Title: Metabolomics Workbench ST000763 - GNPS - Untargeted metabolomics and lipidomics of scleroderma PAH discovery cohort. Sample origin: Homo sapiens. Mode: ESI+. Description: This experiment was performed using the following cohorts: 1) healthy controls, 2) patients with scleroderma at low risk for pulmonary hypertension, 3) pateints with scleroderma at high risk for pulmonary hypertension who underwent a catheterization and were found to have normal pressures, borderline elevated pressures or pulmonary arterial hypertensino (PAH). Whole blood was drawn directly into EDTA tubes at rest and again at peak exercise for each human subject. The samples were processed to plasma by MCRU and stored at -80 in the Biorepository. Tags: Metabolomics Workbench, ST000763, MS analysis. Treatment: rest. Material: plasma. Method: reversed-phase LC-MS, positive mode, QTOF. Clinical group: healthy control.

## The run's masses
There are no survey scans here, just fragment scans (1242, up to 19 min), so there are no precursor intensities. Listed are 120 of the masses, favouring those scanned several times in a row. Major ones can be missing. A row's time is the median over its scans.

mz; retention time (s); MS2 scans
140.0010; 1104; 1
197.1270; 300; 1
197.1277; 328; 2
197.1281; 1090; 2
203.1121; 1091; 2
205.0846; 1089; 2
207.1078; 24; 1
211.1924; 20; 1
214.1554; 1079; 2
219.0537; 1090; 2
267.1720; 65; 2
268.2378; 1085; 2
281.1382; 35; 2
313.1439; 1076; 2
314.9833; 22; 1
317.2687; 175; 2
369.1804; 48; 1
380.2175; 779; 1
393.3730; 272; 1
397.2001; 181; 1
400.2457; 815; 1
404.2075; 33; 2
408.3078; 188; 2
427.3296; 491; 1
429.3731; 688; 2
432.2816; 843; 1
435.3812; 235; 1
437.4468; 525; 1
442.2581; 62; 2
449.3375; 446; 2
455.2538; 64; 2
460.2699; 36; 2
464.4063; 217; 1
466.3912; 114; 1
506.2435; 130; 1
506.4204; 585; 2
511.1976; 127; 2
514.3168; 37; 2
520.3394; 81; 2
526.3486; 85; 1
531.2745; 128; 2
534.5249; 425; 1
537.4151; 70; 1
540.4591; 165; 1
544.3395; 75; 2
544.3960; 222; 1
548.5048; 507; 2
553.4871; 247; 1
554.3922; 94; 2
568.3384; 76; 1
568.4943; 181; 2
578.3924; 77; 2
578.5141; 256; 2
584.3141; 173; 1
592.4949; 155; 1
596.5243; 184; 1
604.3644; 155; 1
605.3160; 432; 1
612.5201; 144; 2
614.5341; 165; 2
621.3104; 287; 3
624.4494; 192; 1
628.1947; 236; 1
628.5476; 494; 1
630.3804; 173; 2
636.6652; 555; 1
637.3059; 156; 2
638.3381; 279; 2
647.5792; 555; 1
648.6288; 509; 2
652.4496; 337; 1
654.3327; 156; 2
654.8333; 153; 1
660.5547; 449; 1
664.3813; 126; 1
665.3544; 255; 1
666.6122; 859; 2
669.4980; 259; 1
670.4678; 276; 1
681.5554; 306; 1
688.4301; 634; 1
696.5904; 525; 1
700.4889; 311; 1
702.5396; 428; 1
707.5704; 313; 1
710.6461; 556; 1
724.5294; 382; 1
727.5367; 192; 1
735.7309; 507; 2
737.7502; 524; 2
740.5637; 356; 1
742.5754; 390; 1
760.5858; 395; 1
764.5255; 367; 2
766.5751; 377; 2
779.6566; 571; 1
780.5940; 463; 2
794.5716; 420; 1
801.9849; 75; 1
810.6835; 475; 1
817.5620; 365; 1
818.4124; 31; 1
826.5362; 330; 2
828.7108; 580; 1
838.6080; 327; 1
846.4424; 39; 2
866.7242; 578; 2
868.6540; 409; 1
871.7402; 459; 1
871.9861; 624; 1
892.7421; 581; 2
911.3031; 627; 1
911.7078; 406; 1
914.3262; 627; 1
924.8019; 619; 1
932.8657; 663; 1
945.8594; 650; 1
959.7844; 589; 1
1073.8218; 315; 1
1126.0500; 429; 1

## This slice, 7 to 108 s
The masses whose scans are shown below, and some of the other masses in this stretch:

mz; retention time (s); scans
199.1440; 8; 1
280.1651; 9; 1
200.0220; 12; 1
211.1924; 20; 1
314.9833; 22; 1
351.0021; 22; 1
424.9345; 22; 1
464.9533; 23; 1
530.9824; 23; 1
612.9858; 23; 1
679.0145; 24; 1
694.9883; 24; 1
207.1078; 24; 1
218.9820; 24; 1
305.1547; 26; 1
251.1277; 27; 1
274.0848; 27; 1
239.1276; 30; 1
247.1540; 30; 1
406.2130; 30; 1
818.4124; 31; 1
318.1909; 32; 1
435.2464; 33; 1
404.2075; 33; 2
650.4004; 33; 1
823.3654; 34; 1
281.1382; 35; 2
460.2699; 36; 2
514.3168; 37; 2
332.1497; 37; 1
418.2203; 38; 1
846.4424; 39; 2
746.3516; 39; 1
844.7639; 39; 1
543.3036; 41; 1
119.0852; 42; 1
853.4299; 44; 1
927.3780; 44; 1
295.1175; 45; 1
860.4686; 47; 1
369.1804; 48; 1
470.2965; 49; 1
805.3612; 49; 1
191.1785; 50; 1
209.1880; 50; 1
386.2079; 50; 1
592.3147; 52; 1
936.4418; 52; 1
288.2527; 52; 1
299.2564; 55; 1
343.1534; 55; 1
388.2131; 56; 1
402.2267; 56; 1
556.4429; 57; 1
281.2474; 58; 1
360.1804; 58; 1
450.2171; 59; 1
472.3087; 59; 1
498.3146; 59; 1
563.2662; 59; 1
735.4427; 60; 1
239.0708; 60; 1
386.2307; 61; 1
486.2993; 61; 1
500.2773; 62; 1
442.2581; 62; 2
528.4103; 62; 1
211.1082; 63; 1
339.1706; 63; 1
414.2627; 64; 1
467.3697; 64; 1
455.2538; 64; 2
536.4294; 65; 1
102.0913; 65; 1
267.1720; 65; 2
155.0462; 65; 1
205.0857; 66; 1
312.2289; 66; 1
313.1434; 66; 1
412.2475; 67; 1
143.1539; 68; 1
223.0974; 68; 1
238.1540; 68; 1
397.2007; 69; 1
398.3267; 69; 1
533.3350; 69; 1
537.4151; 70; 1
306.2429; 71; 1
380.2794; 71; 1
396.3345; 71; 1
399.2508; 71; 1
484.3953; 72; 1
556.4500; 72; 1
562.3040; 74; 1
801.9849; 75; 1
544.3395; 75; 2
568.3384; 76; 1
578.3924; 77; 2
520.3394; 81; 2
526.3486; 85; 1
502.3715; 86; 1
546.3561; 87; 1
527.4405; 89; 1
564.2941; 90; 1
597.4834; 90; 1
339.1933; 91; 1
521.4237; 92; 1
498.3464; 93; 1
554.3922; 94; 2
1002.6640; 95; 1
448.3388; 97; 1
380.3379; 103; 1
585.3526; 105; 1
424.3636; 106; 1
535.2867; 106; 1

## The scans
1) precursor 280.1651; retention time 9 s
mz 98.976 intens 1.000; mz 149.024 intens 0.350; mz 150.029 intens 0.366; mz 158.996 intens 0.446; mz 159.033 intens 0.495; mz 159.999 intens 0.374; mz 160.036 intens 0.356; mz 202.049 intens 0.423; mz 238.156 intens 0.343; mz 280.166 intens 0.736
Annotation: Neutral losses: C2H2O to 238.156. No formula scored well. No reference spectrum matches.

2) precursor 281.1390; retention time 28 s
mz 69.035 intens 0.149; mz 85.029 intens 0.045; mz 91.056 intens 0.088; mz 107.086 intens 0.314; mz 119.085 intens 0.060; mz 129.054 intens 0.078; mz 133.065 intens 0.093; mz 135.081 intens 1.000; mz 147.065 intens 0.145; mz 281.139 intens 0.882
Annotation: Ion formula C15H21O5+; adduct and structure open. Confidence 0.99.
Annotated peaks: 281.139 = precursor; 147.065 = C6H11O4+; 135.081 = C9H11O+; 133.065 = C9H9O+; 129.054 = C6H9O3+; 119.085 = C9H11+; 107.086 = C8H11+; 85.029 = C4H5O2+; 69.035 = C4H5O+

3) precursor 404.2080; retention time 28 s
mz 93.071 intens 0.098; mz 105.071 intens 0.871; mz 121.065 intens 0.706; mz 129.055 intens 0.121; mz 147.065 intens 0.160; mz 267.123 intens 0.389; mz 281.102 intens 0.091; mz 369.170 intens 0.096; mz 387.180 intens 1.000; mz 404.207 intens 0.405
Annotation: C22H30NO6+; most likely C22H26O6 as [M+NH4]+. No structure assigned. Confidence 0.99.
Candidates for C22H26O6 [M+NH4]+, with the chance of each: Cc1ccc(C2OC3COC(c4ccc(C)cc4)OC3C(C(O)CO)O2)cc1 47%; Cc1cccc(C2OC3COC(c4cccc(C)c4)OC3C(C(O)CO)O2)c1 6%; Cc1ccccc1C1OC2COC(c3ccccc3C)OC2C(C(O)CO)O1 5%; Cc1ccc(C2OCC(C3OC(c4ccc(C)cc4)OC3C(O)CO)O2)cc1 4%; not listed 38%
Annotated peaks: 404.207 = precursor; 387.180 = C22H27O6+ (NH3 lost); 369.170 = C22H25O5+ (H2O + NH3 lost); 281.102 = C14H17O6+; 267.123 = C14H19O5+; 147.065 = C6H11O4+; 129.055 = C6H9O3+; 121.065 = C8H9O+; 105.071 = C8H9+; 93.071 = C7H9+

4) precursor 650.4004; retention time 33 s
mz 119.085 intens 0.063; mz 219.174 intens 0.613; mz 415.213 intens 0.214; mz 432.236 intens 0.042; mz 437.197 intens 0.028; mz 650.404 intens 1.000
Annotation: Small ions: 119.085 C9H11+. Ranked ion formulas (unconfirmed): C34H56N3O9+ 0.11. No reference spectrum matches.

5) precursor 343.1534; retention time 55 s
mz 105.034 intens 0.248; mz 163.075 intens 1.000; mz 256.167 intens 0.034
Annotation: Tentatively Di(propylene glycol) dibenzoate, CC(COCC(C)OC(=O)c1ccccc1)OC(=O)c1ccccc1 (C20H22O5, [M+H]+). Confidence 0.69. Class: Benzene and substituted derivatives.
Candidates for C20H22O5 [M+H]+, with the chance of each: Di(propylene glycol) dibenzoate, CC(COCC(C)OC(=O)c1ccccc1)OC(=O)c1ccccc1 69%; 2-(2-benzoyloxypropoxy)propyl benzoate, CC(COC(=O)c1ccccc1)OCC(C)OC(=O)c1ccccc1 9%; 3-(3-benzoyloxypropoxy)propyl benzoate, O=C(OCCCOCCCOC(=O)c1ccccc1)c1ccccc1 8%; 2-(1-benzoyloxypropan-2-yloxy)propyl benzoate, CC(COC(=O)c1ccccc1)OC(C)COC(=O)c1ccccc1 8%; not listed 6%
Annotated peaks: 163.075 = C10H11O2+; 105.034 = C7H5O+

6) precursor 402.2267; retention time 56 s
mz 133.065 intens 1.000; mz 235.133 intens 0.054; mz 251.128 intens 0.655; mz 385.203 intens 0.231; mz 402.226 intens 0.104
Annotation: Best ion formula, uncertain: C23H32NO5+. Confidence 0.67.
Annotated peaks: 402.226 = precursor; 385.203 = C23H29O5+ (NH3 lost); 251.128 = C14H19O4+; 235.133 = C14H19O3+; 133.065 = C9H9O+

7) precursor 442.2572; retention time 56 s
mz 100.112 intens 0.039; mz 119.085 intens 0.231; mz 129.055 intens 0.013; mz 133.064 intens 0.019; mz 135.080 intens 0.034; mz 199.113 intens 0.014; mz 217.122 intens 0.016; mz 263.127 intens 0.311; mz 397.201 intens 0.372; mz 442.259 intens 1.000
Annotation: Best ion formula, uncertain: C26H36NO5+. Confidence 0.56.
Annotated peaks: 442.259 = precursor; 397.201 = C24H29O5+ (C2H7N lost); 217.122 = C14H17O2+; 135.080 = C9H11O+; 133.064 = C9H9O+; 119.085 = C9H11+; 100.112 = C6H14N+

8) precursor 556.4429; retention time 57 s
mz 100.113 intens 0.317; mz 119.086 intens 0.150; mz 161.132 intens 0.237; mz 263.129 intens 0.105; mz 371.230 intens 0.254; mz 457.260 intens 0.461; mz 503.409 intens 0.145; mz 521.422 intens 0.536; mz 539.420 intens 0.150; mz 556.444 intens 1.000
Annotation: Best ion formula, uncertain: C28H62NO9+. This scan alone may not settle the call.

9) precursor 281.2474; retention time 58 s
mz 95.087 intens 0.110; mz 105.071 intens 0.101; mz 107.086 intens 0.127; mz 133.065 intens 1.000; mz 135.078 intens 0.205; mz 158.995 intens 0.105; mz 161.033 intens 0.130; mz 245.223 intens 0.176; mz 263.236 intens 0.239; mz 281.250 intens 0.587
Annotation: Ion formula C18H33O2+; adduct and structure open. This scan alone may not settle the call.

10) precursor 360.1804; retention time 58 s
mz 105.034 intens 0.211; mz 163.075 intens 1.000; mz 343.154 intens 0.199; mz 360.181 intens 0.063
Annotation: Elutes with scan 5, and together they fit one molecule, C20H22O5, as [M+H]+ there and [M+NH4]+ here. [M+NH4]+ of C20H22O5; a weak lead is Di(propylene glycol) dibenzoate, CC(COCC(C)OC(=O)c1ccccc1)OC(=O)c1ccccc1 or something close to it. Confidence 0.58.
Candidates for C20H22O5 [M+NH4]+, with the chance of each: Di(propylene glycol) dibenzoate, CC(COCC(C)OC(=O)c1ccccc1)OC(=O)c1ccccc1 40%; 3-(3-benzoyloxypropoxy)propyl benzoate, O=C(OCCCOCCCOC(=O)c1ccccc1)c1ccccc1 8%; 2-(2-benzoyloxypropoxy)propyl benzoate, CC(COC(=O)c1ccccc1)OCC(C)OC(=O)c1ccccc1 4%; 2-(1-benzoyloxypropan-2-yloxy)propyl benzoate, CC(COC(=O)c1ccccc1)OC(C)COC(=O)c1ccccc1 3%; not listed 45%
Annotated peaks: 360.181 = precursor; 343.154 = C20H23O5+ (NH3 lost); 163.075 = C10H11O2+; 105.034 = C7H5O+

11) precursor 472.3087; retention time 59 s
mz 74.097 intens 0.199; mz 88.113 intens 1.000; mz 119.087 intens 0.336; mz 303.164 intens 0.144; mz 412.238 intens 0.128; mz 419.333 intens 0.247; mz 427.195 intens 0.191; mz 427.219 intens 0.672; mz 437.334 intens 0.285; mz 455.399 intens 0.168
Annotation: Small ions: 88.113 C5H14N+, 74.097 C4H12N+. No formula scored well. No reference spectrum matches.

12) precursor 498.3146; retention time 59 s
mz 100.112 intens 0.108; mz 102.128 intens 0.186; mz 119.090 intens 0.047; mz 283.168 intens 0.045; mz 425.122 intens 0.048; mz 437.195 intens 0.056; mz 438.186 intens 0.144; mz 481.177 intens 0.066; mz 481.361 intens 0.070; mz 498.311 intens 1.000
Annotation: Small ions: 102.128 C6H16N+, 100.112 C6H14N+. No formula scored well. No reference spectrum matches.

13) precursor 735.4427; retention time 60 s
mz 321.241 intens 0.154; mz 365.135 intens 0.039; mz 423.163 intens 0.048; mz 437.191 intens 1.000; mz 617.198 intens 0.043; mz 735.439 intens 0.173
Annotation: Ranked ion formulas (unconfirmed): C35H69NaO12P+ 0.35. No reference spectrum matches.

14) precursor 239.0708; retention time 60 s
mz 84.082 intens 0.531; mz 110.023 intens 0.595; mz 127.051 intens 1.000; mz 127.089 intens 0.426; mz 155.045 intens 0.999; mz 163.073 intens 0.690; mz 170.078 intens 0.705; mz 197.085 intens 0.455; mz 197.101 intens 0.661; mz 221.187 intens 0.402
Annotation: No formula scored well. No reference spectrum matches.

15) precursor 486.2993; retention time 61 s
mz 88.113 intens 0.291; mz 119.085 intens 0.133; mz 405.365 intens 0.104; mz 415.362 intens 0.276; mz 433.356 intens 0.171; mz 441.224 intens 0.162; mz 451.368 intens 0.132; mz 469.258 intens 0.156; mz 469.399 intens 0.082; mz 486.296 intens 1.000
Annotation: Small ions: 88.113 C5H14N+. No formula scored well. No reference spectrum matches.

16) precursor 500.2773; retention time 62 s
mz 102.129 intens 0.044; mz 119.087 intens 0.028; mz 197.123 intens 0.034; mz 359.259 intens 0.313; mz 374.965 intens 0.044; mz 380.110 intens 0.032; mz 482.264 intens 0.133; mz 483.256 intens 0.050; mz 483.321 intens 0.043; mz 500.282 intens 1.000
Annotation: [M+H]+ of LPE 20:5, C25H42NO7P (rule-based lipid annotation).
Annotated peaks: 500.282 = precursor; 359.259 = C23H35O3+; 102.129 = C6H16N+

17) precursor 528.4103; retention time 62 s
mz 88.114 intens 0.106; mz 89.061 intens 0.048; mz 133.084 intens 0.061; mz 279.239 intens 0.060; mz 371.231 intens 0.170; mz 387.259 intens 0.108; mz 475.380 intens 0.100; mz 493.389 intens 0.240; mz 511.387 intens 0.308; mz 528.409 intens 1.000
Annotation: Ion formula C26H58NO9+; adduct and structure open. This scan alone may not settle the call.

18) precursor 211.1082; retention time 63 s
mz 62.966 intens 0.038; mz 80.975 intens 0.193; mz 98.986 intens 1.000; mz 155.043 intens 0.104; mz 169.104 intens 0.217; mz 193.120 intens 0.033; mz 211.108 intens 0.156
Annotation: Ion formula C8H20O4P+; adduct and structure open. This scan alone may not settle the call.

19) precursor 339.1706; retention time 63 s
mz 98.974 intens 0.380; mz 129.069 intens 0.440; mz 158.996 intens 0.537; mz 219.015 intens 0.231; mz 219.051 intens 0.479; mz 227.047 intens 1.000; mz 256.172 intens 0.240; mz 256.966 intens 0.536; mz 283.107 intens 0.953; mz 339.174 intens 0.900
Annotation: Neutral losses: C4H8 to 283.107. No formula scored well. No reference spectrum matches.

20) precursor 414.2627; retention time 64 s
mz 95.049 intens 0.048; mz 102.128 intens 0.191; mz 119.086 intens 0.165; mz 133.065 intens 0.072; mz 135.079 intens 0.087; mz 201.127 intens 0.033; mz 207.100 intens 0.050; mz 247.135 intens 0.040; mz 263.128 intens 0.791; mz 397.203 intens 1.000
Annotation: Small ions: 119.086 C9H11+, 102.128 C6H16N+. No formula scored well. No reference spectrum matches.

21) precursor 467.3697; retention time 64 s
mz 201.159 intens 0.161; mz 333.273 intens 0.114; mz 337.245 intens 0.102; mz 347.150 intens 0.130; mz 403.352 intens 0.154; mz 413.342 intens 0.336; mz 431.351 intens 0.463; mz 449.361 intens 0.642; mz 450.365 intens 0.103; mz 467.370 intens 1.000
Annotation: Neutral losses: H2O to 449.361. No formula scored well. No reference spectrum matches.

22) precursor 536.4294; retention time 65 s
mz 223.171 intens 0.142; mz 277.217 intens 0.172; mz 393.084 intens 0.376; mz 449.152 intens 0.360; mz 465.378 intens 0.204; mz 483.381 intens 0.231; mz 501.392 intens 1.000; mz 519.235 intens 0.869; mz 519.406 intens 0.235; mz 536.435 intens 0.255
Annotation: Best ion formula, uncertain: C32H58NO5+. This scan alone may not settle the call.

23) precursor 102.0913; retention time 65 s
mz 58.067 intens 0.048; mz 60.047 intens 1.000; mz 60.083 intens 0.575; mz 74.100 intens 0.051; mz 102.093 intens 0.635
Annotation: Best ion formula, uncertain: C5H12NO+.

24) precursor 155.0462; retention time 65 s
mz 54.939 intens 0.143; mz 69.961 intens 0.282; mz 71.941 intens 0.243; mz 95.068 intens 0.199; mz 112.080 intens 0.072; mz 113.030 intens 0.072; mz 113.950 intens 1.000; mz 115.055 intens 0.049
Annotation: Reads as inorganic or metal-containing ion. Confidence 0.80.

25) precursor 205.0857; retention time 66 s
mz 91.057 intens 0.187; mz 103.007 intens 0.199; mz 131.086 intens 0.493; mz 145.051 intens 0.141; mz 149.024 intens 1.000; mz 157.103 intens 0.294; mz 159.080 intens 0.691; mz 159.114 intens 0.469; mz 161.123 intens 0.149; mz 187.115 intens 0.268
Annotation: Ion formula C12H13O3+; adduct and structure open. Confidence 0.98.
Annotated peaks: 159.080 = C11H11O+ (CH2O2 lost); 149.024 = C8H5O3+ (C4H8 lost); 131.086 = C10H11+ (C2H2O3 lost)

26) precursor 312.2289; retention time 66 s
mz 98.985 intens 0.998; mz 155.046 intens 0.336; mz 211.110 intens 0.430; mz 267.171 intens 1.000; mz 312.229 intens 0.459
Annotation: C14H35NO4P+; most likely C14H31O4P as [M+NH4]+. No structure assigned. Confidence 0.71.
Candidates for C14H31O4P [M+NH4]+, with the chance of each: dibutyl hexyl phosphate, CCCCCCOP(=O)(OCCCC)OCCCC 11%; butyl ethyl octyl phosphate, CCCCCCCCOP(=O)(OCC)OCCCC 4%; not listed 85%
Annotated peaks: 312.229 = precursor; 211.110 = C8H20O4P+; 155.046 = C4H12O4P+; 98.985 = H4O4P+

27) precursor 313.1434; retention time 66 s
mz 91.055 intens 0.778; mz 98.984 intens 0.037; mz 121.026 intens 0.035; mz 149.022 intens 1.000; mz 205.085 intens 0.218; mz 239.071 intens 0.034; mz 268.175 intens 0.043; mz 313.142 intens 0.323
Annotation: Ion formula C19H21O4+; adduct and structure open. This scan alone may not settle the call.

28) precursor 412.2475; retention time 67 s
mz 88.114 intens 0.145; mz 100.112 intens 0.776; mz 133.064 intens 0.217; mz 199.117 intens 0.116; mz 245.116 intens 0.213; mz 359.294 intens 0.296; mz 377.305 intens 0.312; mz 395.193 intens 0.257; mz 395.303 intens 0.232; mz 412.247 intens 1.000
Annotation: Small ions: 100.112 C6H14N+. No formula scored well. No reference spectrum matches.

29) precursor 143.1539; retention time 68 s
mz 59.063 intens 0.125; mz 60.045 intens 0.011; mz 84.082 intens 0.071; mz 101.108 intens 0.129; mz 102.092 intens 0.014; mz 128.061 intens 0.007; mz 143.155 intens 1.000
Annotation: C8H19N2+; most likely C8H18N2 as [M+H]+. No structure assigned.

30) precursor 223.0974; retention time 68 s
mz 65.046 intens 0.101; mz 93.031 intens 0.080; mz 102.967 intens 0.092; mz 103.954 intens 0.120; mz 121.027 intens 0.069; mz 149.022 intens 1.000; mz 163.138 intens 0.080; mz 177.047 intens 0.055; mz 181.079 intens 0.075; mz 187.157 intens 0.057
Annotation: Ion formula C12H15O4+; adduct and structure open. Much of the strong signal is not assigned to this ion.

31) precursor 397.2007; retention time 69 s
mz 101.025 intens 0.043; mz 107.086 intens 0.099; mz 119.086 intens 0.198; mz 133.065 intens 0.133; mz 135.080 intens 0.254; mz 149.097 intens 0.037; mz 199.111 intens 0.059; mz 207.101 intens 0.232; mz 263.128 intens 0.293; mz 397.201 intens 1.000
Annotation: Best ion formula, uncertain: C24H29O5+. Confidence 0.58.
Candidates for C24H30O6 [M+H-H2O]+, with the chance of each: Dimethyldibenzylidene sorbitol, Cc1ccc(C2OC3COC(c4ccc(C)c(C)c4)OC3C(C(O)CO)O2)cc1C 10%; Cc1cc(C)cc(C2OC3COC(c4cc(C)cc(C)c4)OC3C(C(O)CO)O2)c1 3%; not listed 87%
Annotated peaks: 397.201 = precursor; 263.128 = C15H19O4+; 207.101 = C12H15O3+; 149.097 = C10H13O+; 135.080 = C9H11O+; 133.065 = C9H9O+; 119.086 = C9H11+; 107.086 = C8H11+

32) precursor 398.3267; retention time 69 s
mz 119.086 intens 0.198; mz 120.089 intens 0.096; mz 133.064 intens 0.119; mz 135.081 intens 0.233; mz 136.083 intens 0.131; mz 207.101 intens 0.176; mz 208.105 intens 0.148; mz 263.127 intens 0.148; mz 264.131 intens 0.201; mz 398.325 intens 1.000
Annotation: Best ion formula, uncertain: C23H44NO4+.

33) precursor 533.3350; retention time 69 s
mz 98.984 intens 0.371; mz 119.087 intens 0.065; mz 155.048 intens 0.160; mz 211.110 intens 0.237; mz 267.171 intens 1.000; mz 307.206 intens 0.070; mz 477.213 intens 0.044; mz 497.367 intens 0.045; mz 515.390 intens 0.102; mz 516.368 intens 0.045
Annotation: Ion formula C24H55O8P2+; adduct and structure open.

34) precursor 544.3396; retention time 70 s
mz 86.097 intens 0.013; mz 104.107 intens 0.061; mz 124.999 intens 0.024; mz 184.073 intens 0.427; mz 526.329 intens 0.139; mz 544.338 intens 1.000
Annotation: Fragments are those of a lysophosphatidylcholine. Mass fits LPC 20:4, C28H50NO7P, as [M+H]+. Double-bond position and branching are not determined.
Annotated peaks: 544.338 = precursor; 526.329 = C28H49NO6P+ (H2O lost); 184.073 = C5H15NO4P+; 124.999 = C2H6O4P+; 104.107 = C5H14NO+

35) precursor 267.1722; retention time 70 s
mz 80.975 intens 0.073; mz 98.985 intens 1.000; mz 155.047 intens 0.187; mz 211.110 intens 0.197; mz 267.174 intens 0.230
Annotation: Ion formula C12H28O4P+; adduct and structure open. Confidence 1.00. Class: Organic phosphoric acids and derivatives. Possibly formed in the source.
Annotated peaks: 267.174 = precursor; 211.110 = C8H20O4P+ (C4H8 lost); 155.047 = C4H12O4P+; 98.985 = H4O4P+

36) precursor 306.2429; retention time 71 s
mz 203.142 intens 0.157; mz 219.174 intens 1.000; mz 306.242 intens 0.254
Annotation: Ion formula C19H32NO2+; adduct and structure open. Confidence 0.98. Class: Benzene and substituted derivatives. This scan alone may not settle the call.
Annotated peaks: 306.242 = precursor; 219.174 = C15H23O+ (C4H9NO lost)

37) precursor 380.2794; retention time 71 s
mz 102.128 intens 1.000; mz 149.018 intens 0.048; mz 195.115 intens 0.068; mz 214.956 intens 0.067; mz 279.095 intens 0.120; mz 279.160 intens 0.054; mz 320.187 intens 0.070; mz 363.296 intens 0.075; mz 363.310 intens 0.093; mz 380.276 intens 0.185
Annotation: Best ion formula, uncertain: C22H38NO4+. Confidence 0.81.
Candidates for C22H38NO4 [M]+, with the chance of each: CCC(C)(C)C(O)(C(=O)OCC[N+](CC)(CC)CC)c1ccc(OC)cc1 18%; not listed 82%
Annotated peaks: 380.276 = precursor; 279.160 = C16H23O4+; 102.128 = C6H16N+

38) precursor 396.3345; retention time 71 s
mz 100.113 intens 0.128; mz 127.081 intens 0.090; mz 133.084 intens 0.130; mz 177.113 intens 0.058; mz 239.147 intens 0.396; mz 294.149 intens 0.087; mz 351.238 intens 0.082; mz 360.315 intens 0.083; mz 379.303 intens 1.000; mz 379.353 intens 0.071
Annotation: Best ion formula, uncertain: C20H46NO6+. This scan alone may not settle the call.

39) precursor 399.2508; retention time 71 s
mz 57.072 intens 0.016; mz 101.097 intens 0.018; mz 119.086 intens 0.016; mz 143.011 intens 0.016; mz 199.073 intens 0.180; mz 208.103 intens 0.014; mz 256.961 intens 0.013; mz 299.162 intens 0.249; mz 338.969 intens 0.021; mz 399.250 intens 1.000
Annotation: Tri(butoxyethyl)phosphate, C18H39O7P, [M+H]+, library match (level 2). SMILES CCCCOCCOP(=O)(OCCOCCCC)OCCOCCCC Could also be CCCCOC(C)OP(=O)(OC(C)OCCCC)OC(C)OCCCC.
Annotated peaks: 399.250 = precursor; 299.162 = C12H28O6P+; 199.073 = C6H16O5P+; 143.011 = C2H8O5P+; 101.097 = C6H13O+

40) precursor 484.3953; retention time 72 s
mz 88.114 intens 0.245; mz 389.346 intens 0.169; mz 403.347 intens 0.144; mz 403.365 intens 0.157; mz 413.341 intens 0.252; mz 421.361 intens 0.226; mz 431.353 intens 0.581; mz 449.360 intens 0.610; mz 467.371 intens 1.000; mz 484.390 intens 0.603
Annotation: Neutral losses: NH3 to 467.371, H2O + NH3 to 449.360. No formula scored well. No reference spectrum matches.

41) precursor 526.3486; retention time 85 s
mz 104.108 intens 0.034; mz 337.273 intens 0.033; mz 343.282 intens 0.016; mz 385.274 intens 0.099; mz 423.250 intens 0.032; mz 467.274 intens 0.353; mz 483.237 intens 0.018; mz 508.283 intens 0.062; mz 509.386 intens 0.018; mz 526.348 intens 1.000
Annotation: Neutral losses: C3H9N to 467.274. Small ions: 104.108 C5H14NO+. Ranked ion formulas (unconfirmed): C27H48N3O7+ 0.12. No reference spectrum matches.

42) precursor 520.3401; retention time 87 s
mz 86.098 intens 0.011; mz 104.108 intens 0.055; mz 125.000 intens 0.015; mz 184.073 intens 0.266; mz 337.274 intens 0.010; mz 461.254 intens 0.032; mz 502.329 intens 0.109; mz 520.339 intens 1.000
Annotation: Lipid: LPC 18:2 (C26H50NO7P, [M+H]+). The chain is known only by its carbons and double bonds.
Annotated peaks: 520.339 = precursor; 502.329 = C26H49NO6P+ (H2O lost); 184.073 = C5H15NO4P+; 125.000 = C2H6O4P+; 104.108 = C5H14NO+

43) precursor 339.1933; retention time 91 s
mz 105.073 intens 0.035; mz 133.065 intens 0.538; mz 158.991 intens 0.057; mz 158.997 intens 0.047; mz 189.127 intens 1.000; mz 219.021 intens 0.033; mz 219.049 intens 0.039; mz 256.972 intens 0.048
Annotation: Ranked ion formulas (unconfirmed): C20H28NaO3+ 0.09. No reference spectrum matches.

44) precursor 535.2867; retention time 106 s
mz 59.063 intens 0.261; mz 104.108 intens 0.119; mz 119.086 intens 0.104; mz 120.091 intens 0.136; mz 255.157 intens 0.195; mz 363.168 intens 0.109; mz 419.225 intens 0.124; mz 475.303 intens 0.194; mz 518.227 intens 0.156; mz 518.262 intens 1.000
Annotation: Neutral losses: NH3 to 518.262. Small ions: 119.086 C9H11+. No formula scored well. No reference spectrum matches.

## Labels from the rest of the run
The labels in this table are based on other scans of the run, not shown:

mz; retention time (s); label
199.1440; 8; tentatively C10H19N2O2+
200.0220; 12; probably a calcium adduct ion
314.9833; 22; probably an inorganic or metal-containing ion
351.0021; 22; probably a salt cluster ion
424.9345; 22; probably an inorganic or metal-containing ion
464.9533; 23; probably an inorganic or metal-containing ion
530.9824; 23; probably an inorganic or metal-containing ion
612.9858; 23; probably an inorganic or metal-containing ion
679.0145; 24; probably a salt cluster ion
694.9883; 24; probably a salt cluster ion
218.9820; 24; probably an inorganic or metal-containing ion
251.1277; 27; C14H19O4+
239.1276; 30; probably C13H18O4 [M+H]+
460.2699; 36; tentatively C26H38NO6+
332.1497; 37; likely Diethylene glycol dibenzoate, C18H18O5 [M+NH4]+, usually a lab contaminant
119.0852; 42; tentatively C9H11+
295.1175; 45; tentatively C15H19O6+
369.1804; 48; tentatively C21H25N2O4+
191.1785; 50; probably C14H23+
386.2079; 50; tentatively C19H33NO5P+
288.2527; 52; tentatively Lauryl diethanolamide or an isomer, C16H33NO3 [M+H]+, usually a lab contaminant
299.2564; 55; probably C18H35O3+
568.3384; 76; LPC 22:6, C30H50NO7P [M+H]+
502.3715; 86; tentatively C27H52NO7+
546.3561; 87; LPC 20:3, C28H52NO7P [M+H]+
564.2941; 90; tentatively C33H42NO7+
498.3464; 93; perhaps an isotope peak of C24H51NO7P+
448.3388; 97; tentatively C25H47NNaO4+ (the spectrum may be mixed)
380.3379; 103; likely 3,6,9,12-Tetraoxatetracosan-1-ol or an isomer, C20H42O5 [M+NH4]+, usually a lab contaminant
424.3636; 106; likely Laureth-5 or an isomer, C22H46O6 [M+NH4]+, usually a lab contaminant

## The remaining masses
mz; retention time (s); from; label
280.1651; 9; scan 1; unknown
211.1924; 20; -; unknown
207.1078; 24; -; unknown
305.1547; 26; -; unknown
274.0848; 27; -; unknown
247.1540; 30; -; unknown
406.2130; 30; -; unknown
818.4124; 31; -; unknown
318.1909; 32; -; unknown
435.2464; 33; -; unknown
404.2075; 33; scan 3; probably C22H26O6 [M+NH4]+
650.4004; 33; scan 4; unknown
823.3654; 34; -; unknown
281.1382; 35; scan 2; C15H21O5+
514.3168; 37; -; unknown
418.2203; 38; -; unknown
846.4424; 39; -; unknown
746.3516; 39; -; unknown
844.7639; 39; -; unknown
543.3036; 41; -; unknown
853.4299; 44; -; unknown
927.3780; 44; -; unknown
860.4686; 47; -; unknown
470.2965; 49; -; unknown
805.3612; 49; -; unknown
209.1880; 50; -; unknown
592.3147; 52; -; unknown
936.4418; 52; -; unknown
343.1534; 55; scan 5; tentatively Di(propylene glycol) dibenzoate, C20H22O5 [M+H]+, usually a lab contaminant
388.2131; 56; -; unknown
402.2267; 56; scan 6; tentatively C23H32NO5+
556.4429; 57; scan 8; tentatively C28H62NO9+, in a PEG-type series, so probably a contaminant
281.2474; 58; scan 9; probably C18H33O2+
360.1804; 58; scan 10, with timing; probably [M+NH4]+ of the molecule that gives 343.1534 (tentatively Di(propylene glycol) dibenzoate), usually a lab contaminant
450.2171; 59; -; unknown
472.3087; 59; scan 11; unknown
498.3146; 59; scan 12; unknown
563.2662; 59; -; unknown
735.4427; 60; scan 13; unknown
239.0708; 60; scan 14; unknown
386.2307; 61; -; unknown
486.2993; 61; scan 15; unknown
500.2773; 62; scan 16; LPE 20:5, C25H42NO7P [M+H]+
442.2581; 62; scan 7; tentatively C26H36NO5+
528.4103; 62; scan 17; probably C26H58NO9+
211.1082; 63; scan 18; probably C8H20O4P+
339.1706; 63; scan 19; unknown
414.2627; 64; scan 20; unknown
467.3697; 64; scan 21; unknown
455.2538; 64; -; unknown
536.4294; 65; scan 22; tentatively C32H58NO5+
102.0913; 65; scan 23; tentatively C5H12NO+
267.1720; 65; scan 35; C12H28O4P+
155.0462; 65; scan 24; probably an inorganic or metal-containing ion
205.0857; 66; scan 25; C12H13O3+
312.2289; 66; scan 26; probably C14H31O4P [M+NH4]+
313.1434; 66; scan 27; probably C19H21O4+
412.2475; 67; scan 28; unknown
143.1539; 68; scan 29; probably C8H18N2 [M+H]+
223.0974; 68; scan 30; probably C12H15O4+ (the spectrum may be mixed)
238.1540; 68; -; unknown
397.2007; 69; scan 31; tentatively C24H29O5+
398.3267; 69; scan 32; tentatively C23H44NO4+
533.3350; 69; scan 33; probably C24H55O8P2+
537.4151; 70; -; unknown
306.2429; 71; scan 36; probably C19H32NO2+
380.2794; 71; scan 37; tentatively C22H38NO4+
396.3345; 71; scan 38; tentatively C20H46NO6+
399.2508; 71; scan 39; putatively Tri(butoxyethyl)phosphate or an isomer, C18H39O7P [M+H]+, usually a lab contaminant
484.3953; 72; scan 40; unknown
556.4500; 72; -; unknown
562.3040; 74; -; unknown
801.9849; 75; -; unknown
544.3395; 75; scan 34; LPC 20:4, C28H50NO7P [M+H]+
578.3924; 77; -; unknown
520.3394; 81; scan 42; LPC 18:2, C26H50NO7P [M+H]+
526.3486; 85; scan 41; unknown
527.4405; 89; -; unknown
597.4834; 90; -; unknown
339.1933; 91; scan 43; unknown
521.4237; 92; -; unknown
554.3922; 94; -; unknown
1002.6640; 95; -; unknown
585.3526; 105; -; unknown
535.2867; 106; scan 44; unknown

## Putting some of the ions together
- At 55 s, 2 masses probably come from one molecule, tentatively Di(propylene glycol) dibenzoate (C20H22O5), usually a lab contaminant: 343.1534 [M+H]+ and 360.1804 [M+NH4]+.